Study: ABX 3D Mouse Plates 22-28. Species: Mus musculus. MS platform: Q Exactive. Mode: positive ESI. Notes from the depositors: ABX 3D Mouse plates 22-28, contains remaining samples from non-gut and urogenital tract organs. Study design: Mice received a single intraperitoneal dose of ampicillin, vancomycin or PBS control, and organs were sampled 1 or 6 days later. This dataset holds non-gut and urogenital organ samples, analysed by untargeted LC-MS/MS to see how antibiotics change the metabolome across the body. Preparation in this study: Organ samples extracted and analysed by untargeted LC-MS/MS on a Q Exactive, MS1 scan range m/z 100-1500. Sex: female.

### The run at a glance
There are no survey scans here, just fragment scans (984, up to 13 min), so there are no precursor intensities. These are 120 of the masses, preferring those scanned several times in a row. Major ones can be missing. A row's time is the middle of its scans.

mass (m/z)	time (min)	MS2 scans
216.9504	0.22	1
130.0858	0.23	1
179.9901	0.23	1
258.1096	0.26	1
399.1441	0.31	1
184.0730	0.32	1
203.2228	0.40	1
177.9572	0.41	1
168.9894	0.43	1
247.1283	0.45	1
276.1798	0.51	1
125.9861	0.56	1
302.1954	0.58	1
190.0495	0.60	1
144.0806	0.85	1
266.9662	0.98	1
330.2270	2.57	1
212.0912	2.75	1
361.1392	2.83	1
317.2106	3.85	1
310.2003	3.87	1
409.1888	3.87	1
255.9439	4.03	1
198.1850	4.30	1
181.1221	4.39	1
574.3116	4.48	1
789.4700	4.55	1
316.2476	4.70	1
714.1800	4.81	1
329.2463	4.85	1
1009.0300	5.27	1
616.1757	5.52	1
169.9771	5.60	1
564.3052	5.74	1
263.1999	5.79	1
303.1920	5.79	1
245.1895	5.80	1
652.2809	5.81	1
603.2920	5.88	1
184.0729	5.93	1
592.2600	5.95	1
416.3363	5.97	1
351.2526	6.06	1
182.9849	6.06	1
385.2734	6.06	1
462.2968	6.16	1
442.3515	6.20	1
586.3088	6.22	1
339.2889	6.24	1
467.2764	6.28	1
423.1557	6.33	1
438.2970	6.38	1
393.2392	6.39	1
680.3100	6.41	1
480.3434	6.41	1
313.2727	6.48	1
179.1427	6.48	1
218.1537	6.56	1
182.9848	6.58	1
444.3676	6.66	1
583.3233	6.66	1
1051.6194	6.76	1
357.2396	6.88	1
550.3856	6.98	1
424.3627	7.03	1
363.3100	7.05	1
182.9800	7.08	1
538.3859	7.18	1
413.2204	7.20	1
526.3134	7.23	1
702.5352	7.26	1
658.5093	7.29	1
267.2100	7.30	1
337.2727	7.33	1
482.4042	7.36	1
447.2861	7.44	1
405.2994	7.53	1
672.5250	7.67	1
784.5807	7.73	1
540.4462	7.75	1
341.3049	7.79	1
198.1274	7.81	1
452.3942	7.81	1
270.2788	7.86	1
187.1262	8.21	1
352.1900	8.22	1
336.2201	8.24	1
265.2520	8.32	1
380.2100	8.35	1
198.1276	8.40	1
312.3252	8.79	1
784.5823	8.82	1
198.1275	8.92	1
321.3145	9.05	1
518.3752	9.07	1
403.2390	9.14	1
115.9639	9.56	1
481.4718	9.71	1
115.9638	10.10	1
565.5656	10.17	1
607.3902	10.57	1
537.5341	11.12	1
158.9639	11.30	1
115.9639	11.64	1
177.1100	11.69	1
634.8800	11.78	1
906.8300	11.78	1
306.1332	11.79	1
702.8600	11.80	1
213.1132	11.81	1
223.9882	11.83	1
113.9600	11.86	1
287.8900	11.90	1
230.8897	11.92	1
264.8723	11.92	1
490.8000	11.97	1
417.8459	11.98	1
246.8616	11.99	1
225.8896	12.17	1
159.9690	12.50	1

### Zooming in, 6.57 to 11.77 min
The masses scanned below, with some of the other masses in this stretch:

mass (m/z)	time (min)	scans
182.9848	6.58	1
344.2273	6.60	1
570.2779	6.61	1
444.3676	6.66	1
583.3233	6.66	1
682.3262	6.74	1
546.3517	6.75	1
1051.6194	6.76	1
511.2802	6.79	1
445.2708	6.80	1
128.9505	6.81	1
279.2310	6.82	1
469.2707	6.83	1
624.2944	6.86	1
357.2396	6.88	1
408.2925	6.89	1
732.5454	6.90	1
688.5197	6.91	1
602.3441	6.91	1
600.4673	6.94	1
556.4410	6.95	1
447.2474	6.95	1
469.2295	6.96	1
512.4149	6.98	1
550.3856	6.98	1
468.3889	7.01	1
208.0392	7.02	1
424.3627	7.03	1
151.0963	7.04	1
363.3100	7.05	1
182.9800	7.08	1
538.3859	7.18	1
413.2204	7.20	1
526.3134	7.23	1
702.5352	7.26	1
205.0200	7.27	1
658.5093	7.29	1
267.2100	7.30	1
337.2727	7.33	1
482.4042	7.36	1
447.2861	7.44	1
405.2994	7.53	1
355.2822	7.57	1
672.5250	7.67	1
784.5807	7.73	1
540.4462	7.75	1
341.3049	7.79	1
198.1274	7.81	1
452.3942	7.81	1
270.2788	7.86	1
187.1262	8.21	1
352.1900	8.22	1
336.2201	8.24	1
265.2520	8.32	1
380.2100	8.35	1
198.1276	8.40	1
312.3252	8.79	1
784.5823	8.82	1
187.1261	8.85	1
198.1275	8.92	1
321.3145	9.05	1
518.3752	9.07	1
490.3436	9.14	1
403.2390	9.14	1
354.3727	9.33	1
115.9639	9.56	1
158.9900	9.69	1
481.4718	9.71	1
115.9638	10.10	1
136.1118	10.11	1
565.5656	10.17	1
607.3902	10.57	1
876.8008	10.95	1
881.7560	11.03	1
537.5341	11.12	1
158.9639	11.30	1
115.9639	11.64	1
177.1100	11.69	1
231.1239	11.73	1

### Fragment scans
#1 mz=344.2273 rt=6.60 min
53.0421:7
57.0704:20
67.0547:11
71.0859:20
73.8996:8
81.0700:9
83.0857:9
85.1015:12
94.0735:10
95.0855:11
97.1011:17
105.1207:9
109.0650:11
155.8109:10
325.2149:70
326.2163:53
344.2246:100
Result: Ion formula probably C20H32NaO3+. The selected precursor is its M+1 isotope peak.

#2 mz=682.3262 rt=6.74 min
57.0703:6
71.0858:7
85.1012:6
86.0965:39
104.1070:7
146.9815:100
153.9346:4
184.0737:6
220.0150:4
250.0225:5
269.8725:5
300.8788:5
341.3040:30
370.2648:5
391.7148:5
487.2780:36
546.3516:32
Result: Small ions: 104.1070 C5H14NO+, 86.0965 C5H12N+, 85.1012 C6H13+, 71.0858 C5H11+, 57.0703 C4H9+.

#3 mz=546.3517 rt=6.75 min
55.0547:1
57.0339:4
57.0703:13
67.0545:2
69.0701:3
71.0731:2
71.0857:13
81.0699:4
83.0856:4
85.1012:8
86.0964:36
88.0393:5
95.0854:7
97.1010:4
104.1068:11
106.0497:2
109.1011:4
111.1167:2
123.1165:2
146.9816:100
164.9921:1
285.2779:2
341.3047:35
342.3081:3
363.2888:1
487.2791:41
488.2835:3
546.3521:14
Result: The ion is C26H54NNaO7P+. Confidence 1.00. Likely class: Glycerophospholipids.
Peak assignments:
m/z 57.0703 C4H9+
m/z 71.0857 C5H11+
m/z 81.0699 C6H9+
m/z 83.0856 C6H11+
m/z 85.1012 C6H13+
m/z 86.0964 C5H12N+
m/z 88.0393 C3H6NO2+
m/z 95.0854 C7H11+
m/z 97.1010 C7H13+
m/z 104.1068 C5H14NO+
m/z 146.9816 C2H5NaO4P+
m/z 341.3047 C21H41O3+
m/z 487.2791 C23H45NaO7P+ (loss of C3H9N)
m/z 546.3521 C26H54NNaO7P+ (precursor)

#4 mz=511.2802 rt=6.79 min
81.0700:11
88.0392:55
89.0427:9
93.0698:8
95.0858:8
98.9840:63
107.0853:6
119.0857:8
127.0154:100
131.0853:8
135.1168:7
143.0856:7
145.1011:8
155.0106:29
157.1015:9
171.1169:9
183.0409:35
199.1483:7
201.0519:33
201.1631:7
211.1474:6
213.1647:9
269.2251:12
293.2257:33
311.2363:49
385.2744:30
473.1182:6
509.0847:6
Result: Ion formula probably C27H44O7P+. This scan alone may not settle the call. Confidence 0.67.
Chance of each structure for C27H43O7P [M+H]+:
CCC=CCC=CCC=CCC=CCC=CCC=CCCC(=O)OCC(O)COP(=O)(O)OCC (in silico), p=13%
other, p=87%
Peak assignments:
m/z 81.0700 C6H9+
m/z 93.0698 C7H9+
m/z 95.0858 C7H11+
m/z 98.9840 H4O4P+
m/z 107.0853 C8H11+
m/z 119.0857 C9H11+
m/z 127.0154 C2H8O4P+
m/z 131.0853 C10H11+
m/z 135.1168 C10H15+
m/z 143.0856 C11H11+
m/z 145.1011 C11H13+
m/z 155.0106 C3H8O5P+
m/z 157.1015 C12H13+
m/z 171.1169 C13H15+
m/z 183.0409 C5H12O5P+
m/z 199.1483 C15H19+
m/z 201.0519 C5H14O6P+
m/z 201.1631 C15H21+
m/z 211.1474 C16H19+
m/z 293.2257 C22H29+
m/z 311.2363 C22H31O+
m/z 385.2744 C25H37O3+

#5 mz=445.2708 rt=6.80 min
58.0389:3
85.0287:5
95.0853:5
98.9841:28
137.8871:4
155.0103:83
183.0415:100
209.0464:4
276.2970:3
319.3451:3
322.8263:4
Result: Ion formula probably C23H42O6P+. This ion alone may not settle the call. Confidence 0.55.
Peak assignments:
m/z 85.0287 C4H5O2+
m/z 95.0853 C7H11+
m/z 98.9841 H4O4P+
m/z 155.0103 C3H8O5P+
m/z 183.0415 C5H12O5P+

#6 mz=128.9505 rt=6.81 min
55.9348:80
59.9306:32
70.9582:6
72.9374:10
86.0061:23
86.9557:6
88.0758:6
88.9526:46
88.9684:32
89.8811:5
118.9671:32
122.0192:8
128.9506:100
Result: Reads as inorganic or metal-containing ion. Confidence 0.80.

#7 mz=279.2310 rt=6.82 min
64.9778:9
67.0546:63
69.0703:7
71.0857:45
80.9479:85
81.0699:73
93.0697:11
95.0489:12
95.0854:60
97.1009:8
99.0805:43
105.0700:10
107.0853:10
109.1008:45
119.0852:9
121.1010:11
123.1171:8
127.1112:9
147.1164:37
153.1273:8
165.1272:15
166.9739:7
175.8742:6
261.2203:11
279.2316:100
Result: The ion is C18H31O2+. Confidence 0.99. Likely class: Fatty Acyls.
Peak assignments:
m/z 67.0546 C5H7+
m/z 69.0703 C5H9+
m/z 71.0857 C5H11+
m/z 81.0699 C6H9+
m/z 93.0697 C7H9+
m/z 95.0489 C6H7O+
m/z 95.0854 C7H11+
m/z 97.1009 C7H13+
m/z 99.0805 C6H11O+
m/z 105.0700 C8H9+
m/z 107.0853 C8H11+
m/z 109.1008 C8H13+
m/z 119.0852 C9H11+
m/z 121.1010 C9H13+
m/z 123.1171 C9H15+
m/z 127.1112 C8H15O+
m/z 147.1164 C11H15+
m/z 153.1273 C10H17O+
m/z 165.1272 C11H17O+
m/z 261.2203 C18H29O+ (loss of H2O)
m/z 279.2316 C18H31O2+ (precursor)

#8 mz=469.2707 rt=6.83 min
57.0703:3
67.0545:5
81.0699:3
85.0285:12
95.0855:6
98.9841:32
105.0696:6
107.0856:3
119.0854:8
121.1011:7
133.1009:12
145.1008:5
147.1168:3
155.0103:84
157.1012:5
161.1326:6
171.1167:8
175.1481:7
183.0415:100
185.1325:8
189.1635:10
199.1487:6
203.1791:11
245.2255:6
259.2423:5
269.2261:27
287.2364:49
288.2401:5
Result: Ion formula probably C25H42O6P+. This ion alone may not settle the call. Confidence 0.80.
Peak assignments:
m/z 67.0545 C5H7+
m/z 85.0285 C4H5O2+
m/z 95.0855 C7H11+
m/z 98.9841 H4O4P+
m/z 105.0696 C8H9+
m/z 119.0854 C9H11+
m/z 121.1011 C9H13+
m/z 133.1009 C10H13+
m/z 145.1008 C11H13+
m/z 155.0103 C3H8O5P+
m/z 157.1012 C12H13+
m/z 161.1326 C12H17+
m/z 171.1167 C13H15+
m/z 175.1481 C13H19+
m/z 183.0415 C5H12O5P+
m/z 185.1325 C14H17+
m/z 189.1635 C14H21+
m/z 199.1487 C15H19+
m/z 203.1791 C15H23+
m/z 245.2255 C18H29+
m/z 259.2423 C19H31+
m/z 269.2261 C20H29+
m/z 287.2364 C20H31O+

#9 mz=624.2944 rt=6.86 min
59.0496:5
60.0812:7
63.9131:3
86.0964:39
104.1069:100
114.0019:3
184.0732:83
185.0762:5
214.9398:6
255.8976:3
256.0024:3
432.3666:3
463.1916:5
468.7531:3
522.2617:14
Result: Small ions: 104.1069 C5H14NO+, 86.0964 C5H12N+, 60.0812 C3H10N+.

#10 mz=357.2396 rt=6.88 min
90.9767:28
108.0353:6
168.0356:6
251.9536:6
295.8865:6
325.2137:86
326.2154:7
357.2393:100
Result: Ion formula probably C21H34NaO3+. This scan alone may not settle the call. Confidence 0.69.
Peak assignments:
m/z 325.2137 C20H30NaO2+ (loss of CH4O)
m/z 357.2393 C21H34NaO3+ (precursor)

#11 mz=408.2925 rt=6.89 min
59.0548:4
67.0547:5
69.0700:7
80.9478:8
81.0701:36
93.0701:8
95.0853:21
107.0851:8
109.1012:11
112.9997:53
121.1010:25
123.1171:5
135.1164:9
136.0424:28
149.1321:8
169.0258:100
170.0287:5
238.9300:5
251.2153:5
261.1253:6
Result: The ion is C24H42NO2S+. This scan alone may not settle the call. Some main peaks are unassigned, so the spectrum may be mixed.

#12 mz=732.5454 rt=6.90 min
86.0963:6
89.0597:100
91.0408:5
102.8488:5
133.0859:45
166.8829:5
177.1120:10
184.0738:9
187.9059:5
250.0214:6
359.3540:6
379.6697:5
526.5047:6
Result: Tentatively CCCCCCCCCCCCOCCOCCOCCOCCOCCOCCOCCOCCOCCOCCOCCOCCO or a related isomer (C36H74O13, [M+NH4]+). Confidence 0.57.
Peak assignments:
m/z 89.0597 C4H9O2+
m/z 133.0859 C6H13O3+
m/z 177.1120 C8H17O4+

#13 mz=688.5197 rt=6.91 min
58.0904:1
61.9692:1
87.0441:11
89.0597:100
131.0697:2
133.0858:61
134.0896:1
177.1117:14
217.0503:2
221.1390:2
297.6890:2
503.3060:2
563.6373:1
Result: C34H74NO12+; most likely C34H70O12 as [M+NH4]+. No structure assigned. Confidence 0.88.
Chance of each structure for C34H70O12 [M+NH4]+:
CCCCCCCCCCCCOCCOCCOCCOCCOCCOCCOCCOCCOCCOCCOCCO, p=36%
CCCCCCCCCCC(C)OCCOCCOCCOCCOCCOCCOCCOCCOCCOCCOCCO (in silico), p=4%
other, p=60%
Peak assignments:
m/z 87.0441 C4H7O2+
m/z 89.0597 C4H9O2+
m/z 133.0858 C6H13O3+
m/z 177.1117 C8H17O4+

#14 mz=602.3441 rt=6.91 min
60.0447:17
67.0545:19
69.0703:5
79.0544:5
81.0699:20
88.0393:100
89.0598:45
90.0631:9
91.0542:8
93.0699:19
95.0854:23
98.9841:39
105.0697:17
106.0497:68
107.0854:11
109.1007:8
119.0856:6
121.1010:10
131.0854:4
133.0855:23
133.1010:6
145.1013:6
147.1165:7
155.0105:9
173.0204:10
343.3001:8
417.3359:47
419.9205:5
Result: A weak lead: LPS 24:4, C30H52NO9P, [M+H]+. Confidence 0.64.
Peak assignments:
m/z 60.0447 C2H6NO+
m/z 67.0545 C5H7+
m/z 69.0703 C5H9+
m/z 79.0544 C6H7+
m/z 81.0699 C6H9+
m/z 88.0393 C3H6NO2+
m/z 89.0598 C4H9O2+
m/z 91.0542 C7H7+
m/z 93.0699 C7H9+
m/z 95.0854 C7H11+
m/z 98.9841 H4O4P+
m/z 105.0697 C8H9+
m/z 106.0497 C3H8NO3+
m/z 107.0854 C8H11+
m/z 109.1007 C8H13+
m/z 119.0856 C9H11+
m/z 121.1010 C9H13+
m/z 131.0854 C10H11+
m/z 133.0855 C6H13O3+
m/z 133.1010 C10H13+
m/z 145.1013 C11H13+
m/z 147.1165 C11H15+
m/z 155.0105 C3H8O5P+
m/z 173.0204 C3H10O6P+
m/z 343.3001 C24H39O+
m/z 417.3359 C27H45O3+

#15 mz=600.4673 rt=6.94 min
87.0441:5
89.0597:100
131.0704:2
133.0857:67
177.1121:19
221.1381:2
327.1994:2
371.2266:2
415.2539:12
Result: Likely Polidocanol, CCCCCCCCCCCCOCCOCCOCCOCCOCCOCCOCCOCCOCCO or a close isomer (C30H62O10, [M+NH4]+). Confidence 0.86. Likely class: Organooxygen compounds.
Peak assignments:
m/z 87.0441 C4H7O2+
m/z 89.0597 C4H9O2+
m/z 133.0857 C6H13O3+
m/z 177.1121 C8H17O4+
m/z 415.2539 C18H39O10+

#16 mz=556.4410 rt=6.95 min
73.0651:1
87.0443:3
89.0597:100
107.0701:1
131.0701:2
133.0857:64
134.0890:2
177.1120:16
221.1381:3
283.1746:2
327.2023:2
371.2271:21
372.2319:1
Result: Likely Octaethylene glycol monododecyl ether, CCCCCCCCCCCCOCCOCCOCCOCCOCCOCCOCCOCCO or a close isomer (C28H58O9, [M+NH4]+). Confidence 0.75. Likely class: Organooxygen compounds.
Peak assignments:
m/z 89.0597 C4H9O2+
m/z 133.0857 C6H13O3+
m/z 177.1120 C8H17O4+
m/z 371.2271 C16H35O9+

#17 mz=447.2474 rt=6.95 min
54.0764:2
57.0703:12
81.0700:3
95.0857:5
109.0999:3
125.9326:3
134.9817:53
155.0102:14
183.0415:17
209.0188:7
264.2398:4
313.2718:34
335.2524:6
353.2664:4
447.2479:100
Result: Tentatively CCCCCCCCCCCCCCCC(=O)OCC(O)COP(=O)(O)OC or a related isomer (C20H41O7P, [M+Na]+). Confidence 0.56. Likely class: Glycerophospholipids.
Peak assignments:
m/z 57.0703 C4H9+
m/z 81.0700 C6H9+
m/z 95.0857 C7H11+
m/z 134.9817 CH5NaO4P+
m/z 209.0188 C4H11NaO6P+
m/z 353.2664 C19H38NaO4+ (loss of CH3O3P)
m/z 447.2479 C20H41NaO7P+ (precursor)

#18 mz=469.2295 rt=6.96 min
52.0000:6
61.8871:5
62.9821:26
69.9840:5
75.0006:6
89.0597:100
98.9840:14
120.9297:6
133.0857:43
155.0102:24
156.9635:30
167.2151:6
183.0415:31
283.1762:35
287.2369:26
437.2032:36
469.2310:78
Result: Comes out with scan 17, and together they fit one molecule, C20H41O7P, as [M+Na]+ there and [M+2Na-H]+ here. Without that clue: Ion formula probably C22H29N8O4+. The call may need more than this one scan. Confidence 0.59.
Peak assignments:
m/z 283.1762 C13H23N4O3+
m/z 437.2032 C21H25N8O3+ (loss of CH4O)
m/z 469.2310 C22H29N8O4+ (precursor)

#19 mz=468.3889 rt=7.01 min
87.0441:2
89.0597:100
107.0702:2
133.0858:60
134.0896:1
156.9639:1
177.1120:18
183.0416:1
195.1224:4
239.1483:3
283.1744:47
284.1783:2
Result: C24H54NO7+; most likely C24H50O7 as [M+NH4]+. No structure assigned. Confidence 0.84. Likely class: Organooxygen compounds.
Chance of each structure for C24H50O7 [M+NH4]+:
Hexaethylene glycol monododecyl ether, CCCCCCCCCCCCOCCOCCOCCOCCOCCOCCO, p=38%
CCCCCCCCCCC(C)OCCOCCOCCOCCOCCOCCO (in silico), p=5%
other, p=57%
Peak assignments:
m/z 195.1224 C8H19O5+
m/z 283.1744 C12H27O7+

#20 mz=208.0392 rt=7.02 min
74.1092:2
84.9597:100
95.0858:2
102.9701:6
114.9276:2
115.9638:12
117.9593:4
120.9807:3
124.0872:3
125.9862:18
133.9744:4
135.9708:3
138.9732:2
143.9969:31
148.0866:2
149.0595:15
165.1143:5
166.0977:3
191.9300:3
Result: Reads as calcium adduct ion (CaC7H10N3O2+). Confidence 0.80.

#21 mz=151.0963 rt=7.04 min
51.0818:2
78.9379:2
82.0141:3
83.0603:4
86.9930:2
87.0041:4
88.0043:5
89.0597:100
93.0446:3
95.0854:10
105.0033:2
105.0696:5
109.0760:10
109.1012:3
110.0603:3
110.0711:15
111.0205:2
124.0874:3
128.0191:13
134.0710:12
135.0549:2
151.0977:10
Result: The ion is C6H15O4+. Confidence 1.00. Likely class: Organooxygen compounds. Possibly formed in the source.
Peak assignments:
m/z 89.0597 C4H9O2+ (loss of C2H6O2)
m/z 151.0977 C6H15O4+ (precursor)

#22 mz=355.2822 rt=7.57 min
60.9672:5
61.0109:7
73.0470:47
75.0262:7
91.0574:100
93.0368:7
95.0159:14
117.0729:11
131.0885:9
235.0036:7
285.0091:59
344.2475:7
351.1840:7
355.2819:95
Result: Reads as siloxane background ion. Confidence 0.95.

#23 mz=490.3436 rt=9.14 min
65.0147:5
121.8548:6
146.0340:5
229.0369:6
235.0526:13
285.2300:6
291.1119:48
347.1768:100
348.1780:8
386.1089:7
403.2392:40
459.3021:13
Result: The ion is C29H49NO3P+. This ion alone may not settle the call. Confidence 0.91.
Peak assignments:
m/z 235.0526 C12H12O3P+
m/z 347.1768 C20H28O3P+
m/z 403.2392 C24H36O3P+ (loss of C5H13N)
m/z 459.3021 C28H44O3P+ (loss of CH5N)

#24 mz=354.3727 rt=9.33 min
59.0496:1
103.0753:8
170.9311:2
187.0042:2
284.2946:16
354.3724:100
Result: The ion is C23H48NO+. Confidence 0.92.
Peak assignments:
m/z 59.0496 C3H7O+
m/z 284.2946 C18H38NO+ (loss of C5H10)
m/z 354.3724 C23H48NO+ (precursor)

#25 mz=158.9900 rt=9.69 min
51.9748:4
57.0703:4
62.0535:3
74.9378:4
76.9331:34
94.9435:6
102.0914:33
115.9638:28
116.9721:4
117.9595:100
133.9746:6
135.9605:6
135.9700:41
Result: Reads as inorganic or metal-containing ion. Confidence 0.80.

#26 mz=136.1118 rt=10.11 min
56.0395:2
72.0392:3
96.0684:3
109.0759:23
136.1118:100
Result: The ion is C9H14N+.

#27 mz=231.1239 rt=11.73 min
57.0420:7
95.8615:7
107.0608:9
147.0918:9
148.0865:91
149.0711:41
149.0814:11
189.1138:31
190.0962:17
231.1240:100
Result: The ion is C12H15N4O+. Confidence 0.99.
Peak assignments:
m/z 107.0608 C6H7N2+
m/z 147.0918 C9H11N2+ (loss of C3H4N2O)
m/z 148.0865 C8H10N3+ (loss of C4H5NO)
m/z 149.0711 C8H9N2O+ (loss of C4H6N2)
m/z 149.0814 C7H9N4+ (loss of C5H6O)
m/z 189.1138 C10H13N4+ (loss of C2H2O)
m/z 231.1240 C12H15N4O+ (precursor)

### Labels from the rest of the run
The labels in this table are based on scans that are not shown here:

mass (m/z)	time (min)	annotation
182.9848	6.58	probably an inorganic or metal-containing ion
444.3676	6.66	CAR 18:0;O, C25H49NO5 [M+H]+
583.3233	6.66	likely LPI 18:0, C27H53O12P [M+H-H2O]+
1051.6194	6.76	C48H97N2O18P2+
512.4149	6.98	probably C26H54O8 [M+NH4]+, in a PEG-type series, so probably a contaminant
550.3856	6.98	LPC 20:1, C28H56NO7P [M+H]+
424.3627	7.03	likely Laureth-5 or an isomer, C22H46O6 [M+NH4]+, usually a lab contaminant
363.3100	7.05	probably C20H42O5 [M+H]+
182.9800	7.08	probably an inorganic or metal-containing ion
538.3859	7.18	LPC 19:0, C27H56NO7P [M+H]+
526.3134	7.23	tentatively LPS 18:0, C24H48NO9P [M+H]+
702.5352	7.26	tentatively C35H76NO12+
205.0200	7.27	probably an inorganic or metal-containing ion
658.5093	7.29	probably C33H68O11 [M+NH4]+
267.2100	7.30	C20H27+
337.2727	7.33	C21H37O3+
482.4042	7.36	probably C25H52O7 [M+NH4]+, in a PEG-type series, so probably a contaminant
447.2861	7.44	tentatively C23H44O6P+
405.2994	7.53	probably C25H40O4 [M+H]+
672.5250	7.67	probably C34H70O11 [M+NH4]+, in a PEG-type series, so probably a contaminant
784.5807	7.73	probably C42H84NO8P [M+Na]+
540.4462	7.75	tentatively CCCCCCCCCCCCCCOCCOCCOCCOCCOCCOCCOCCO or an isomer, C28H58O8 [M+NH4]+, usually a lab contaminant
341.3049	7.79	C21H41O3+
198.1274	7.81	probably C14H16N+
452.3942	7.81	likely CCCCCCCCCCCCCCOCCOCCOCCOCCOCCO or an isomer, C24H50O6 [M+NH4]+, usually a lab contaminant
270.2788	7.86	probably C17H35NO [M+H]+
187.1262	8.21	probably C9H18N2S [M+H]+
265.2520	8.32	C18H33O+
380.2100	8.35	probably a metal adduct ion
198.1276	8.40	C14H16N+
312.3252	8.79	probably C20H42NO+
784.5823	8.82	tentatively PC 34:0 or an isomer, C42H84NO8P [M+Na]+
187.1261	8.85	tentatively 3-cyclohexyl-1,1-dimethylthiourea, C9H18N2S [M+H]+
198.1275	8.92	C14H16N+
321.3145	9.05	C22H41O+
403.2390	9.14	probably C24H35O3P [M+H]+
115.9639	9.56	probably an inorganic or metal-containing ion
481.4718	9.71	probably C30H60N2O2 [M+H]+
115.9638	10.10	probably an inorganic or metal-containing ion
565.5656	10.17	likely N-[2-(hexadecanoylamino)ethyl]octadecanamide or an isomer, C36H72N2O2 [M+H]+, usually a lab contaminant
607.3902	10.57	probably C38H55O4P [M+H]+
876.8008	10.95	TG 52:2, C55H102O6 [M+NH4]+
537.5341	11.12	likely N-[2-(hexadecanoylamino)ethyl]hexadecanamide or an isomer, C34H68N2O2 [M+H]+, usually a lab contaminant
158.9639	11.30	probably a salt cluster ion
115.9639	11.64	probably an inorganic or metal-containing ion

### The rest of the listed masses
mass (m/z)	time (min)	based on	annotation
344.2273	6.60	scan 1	perhaps an isotope peak of C20H32NaO3+
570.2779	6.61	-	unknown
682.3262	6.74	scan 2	unknown
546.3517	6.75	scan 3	C26H54NNaO7P+
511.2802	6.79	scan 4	tentatively C27H44O7P+
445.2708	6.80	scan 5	tentatively C23H42O6P+
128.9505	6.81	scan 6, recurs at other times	probably an inorganic or metal-containing ion (perhaps background, or a peak's tail)
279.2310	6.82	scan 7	C18H31O2+
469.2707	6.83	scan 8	tentatively C25H42O6P+
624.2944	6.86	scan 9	unknown
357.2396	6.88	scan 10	tentatively C21H34NaO3+
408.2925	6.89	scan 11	probably C24H42NO2S+ (the spectrum may be mixed)
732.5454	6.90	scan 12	tentatively CCCCCCCCCCCCOCCOCCOCCOCCOCCOCCOCCOCCOCCOCCOCCOCCO or an isomer, C36H74O13 [M+NH4]+, usually a lab contaminant
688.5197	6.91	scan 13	probably C34H70O12 [M+NH4]+, in a PEG-type series, so probably a contaminant
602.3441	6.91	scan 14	tentatively LPS 24:4, C30H52NO9P [M+H]+
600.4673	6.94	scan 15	likely Polidocanol or an isomer, C30H62O10 [M+NH4]+, usually a lab contaminant
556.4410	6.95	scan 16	likely Octaethylene glycol monododecyl ether or an isomer, C28H58O9 [M+NH4]+, usually a lab contaminant
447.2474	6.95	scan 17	tentatively CCCCCCCCCCCCCCCC(=O)OCC(O)COP(=O)(O)OC or an isomer, C20H41O7P [M+Na]+
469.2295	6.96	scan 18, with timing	tentatively C22H29N8O4+, though it may just be [M+2Na-H]+ of the molecule that gives 447.2474 (tentatively CCCCCCCCCCCCCCCC(=O)OCC(O)COP(=O)(O)OC or an isomer)
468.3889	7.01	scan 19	probably C24H50O7 [M+NH4]+, in a PEG-type series, so probably a contaminant
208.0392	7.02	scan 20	probably a calcium adduct ion
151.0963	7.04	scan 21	C6H15O4+
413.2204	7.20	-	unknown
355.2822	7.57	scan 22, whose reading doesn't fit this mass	unknown
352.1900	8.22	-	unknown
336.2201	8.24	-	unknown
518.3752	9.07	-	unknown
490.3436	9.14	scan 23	probably C29H49NO3P+
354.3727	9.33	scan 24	C23H48NO+
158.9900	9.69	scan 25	probably an inorganic or metal-containing ion
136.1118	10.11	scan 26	probably C9H14N+
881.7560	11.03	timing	probably [M+Na]+ of the molecule that gives 876.8008 (TG 52:2)
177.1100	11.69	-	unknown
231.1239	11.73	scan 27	C12H15N4O+

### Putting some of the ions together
- At 10.95 min, 2 masses probably come from one molecule, TG 52:2 (C55H102O6): 876.8008 [M+NH4]+ and 881.7560 [M+Na]+.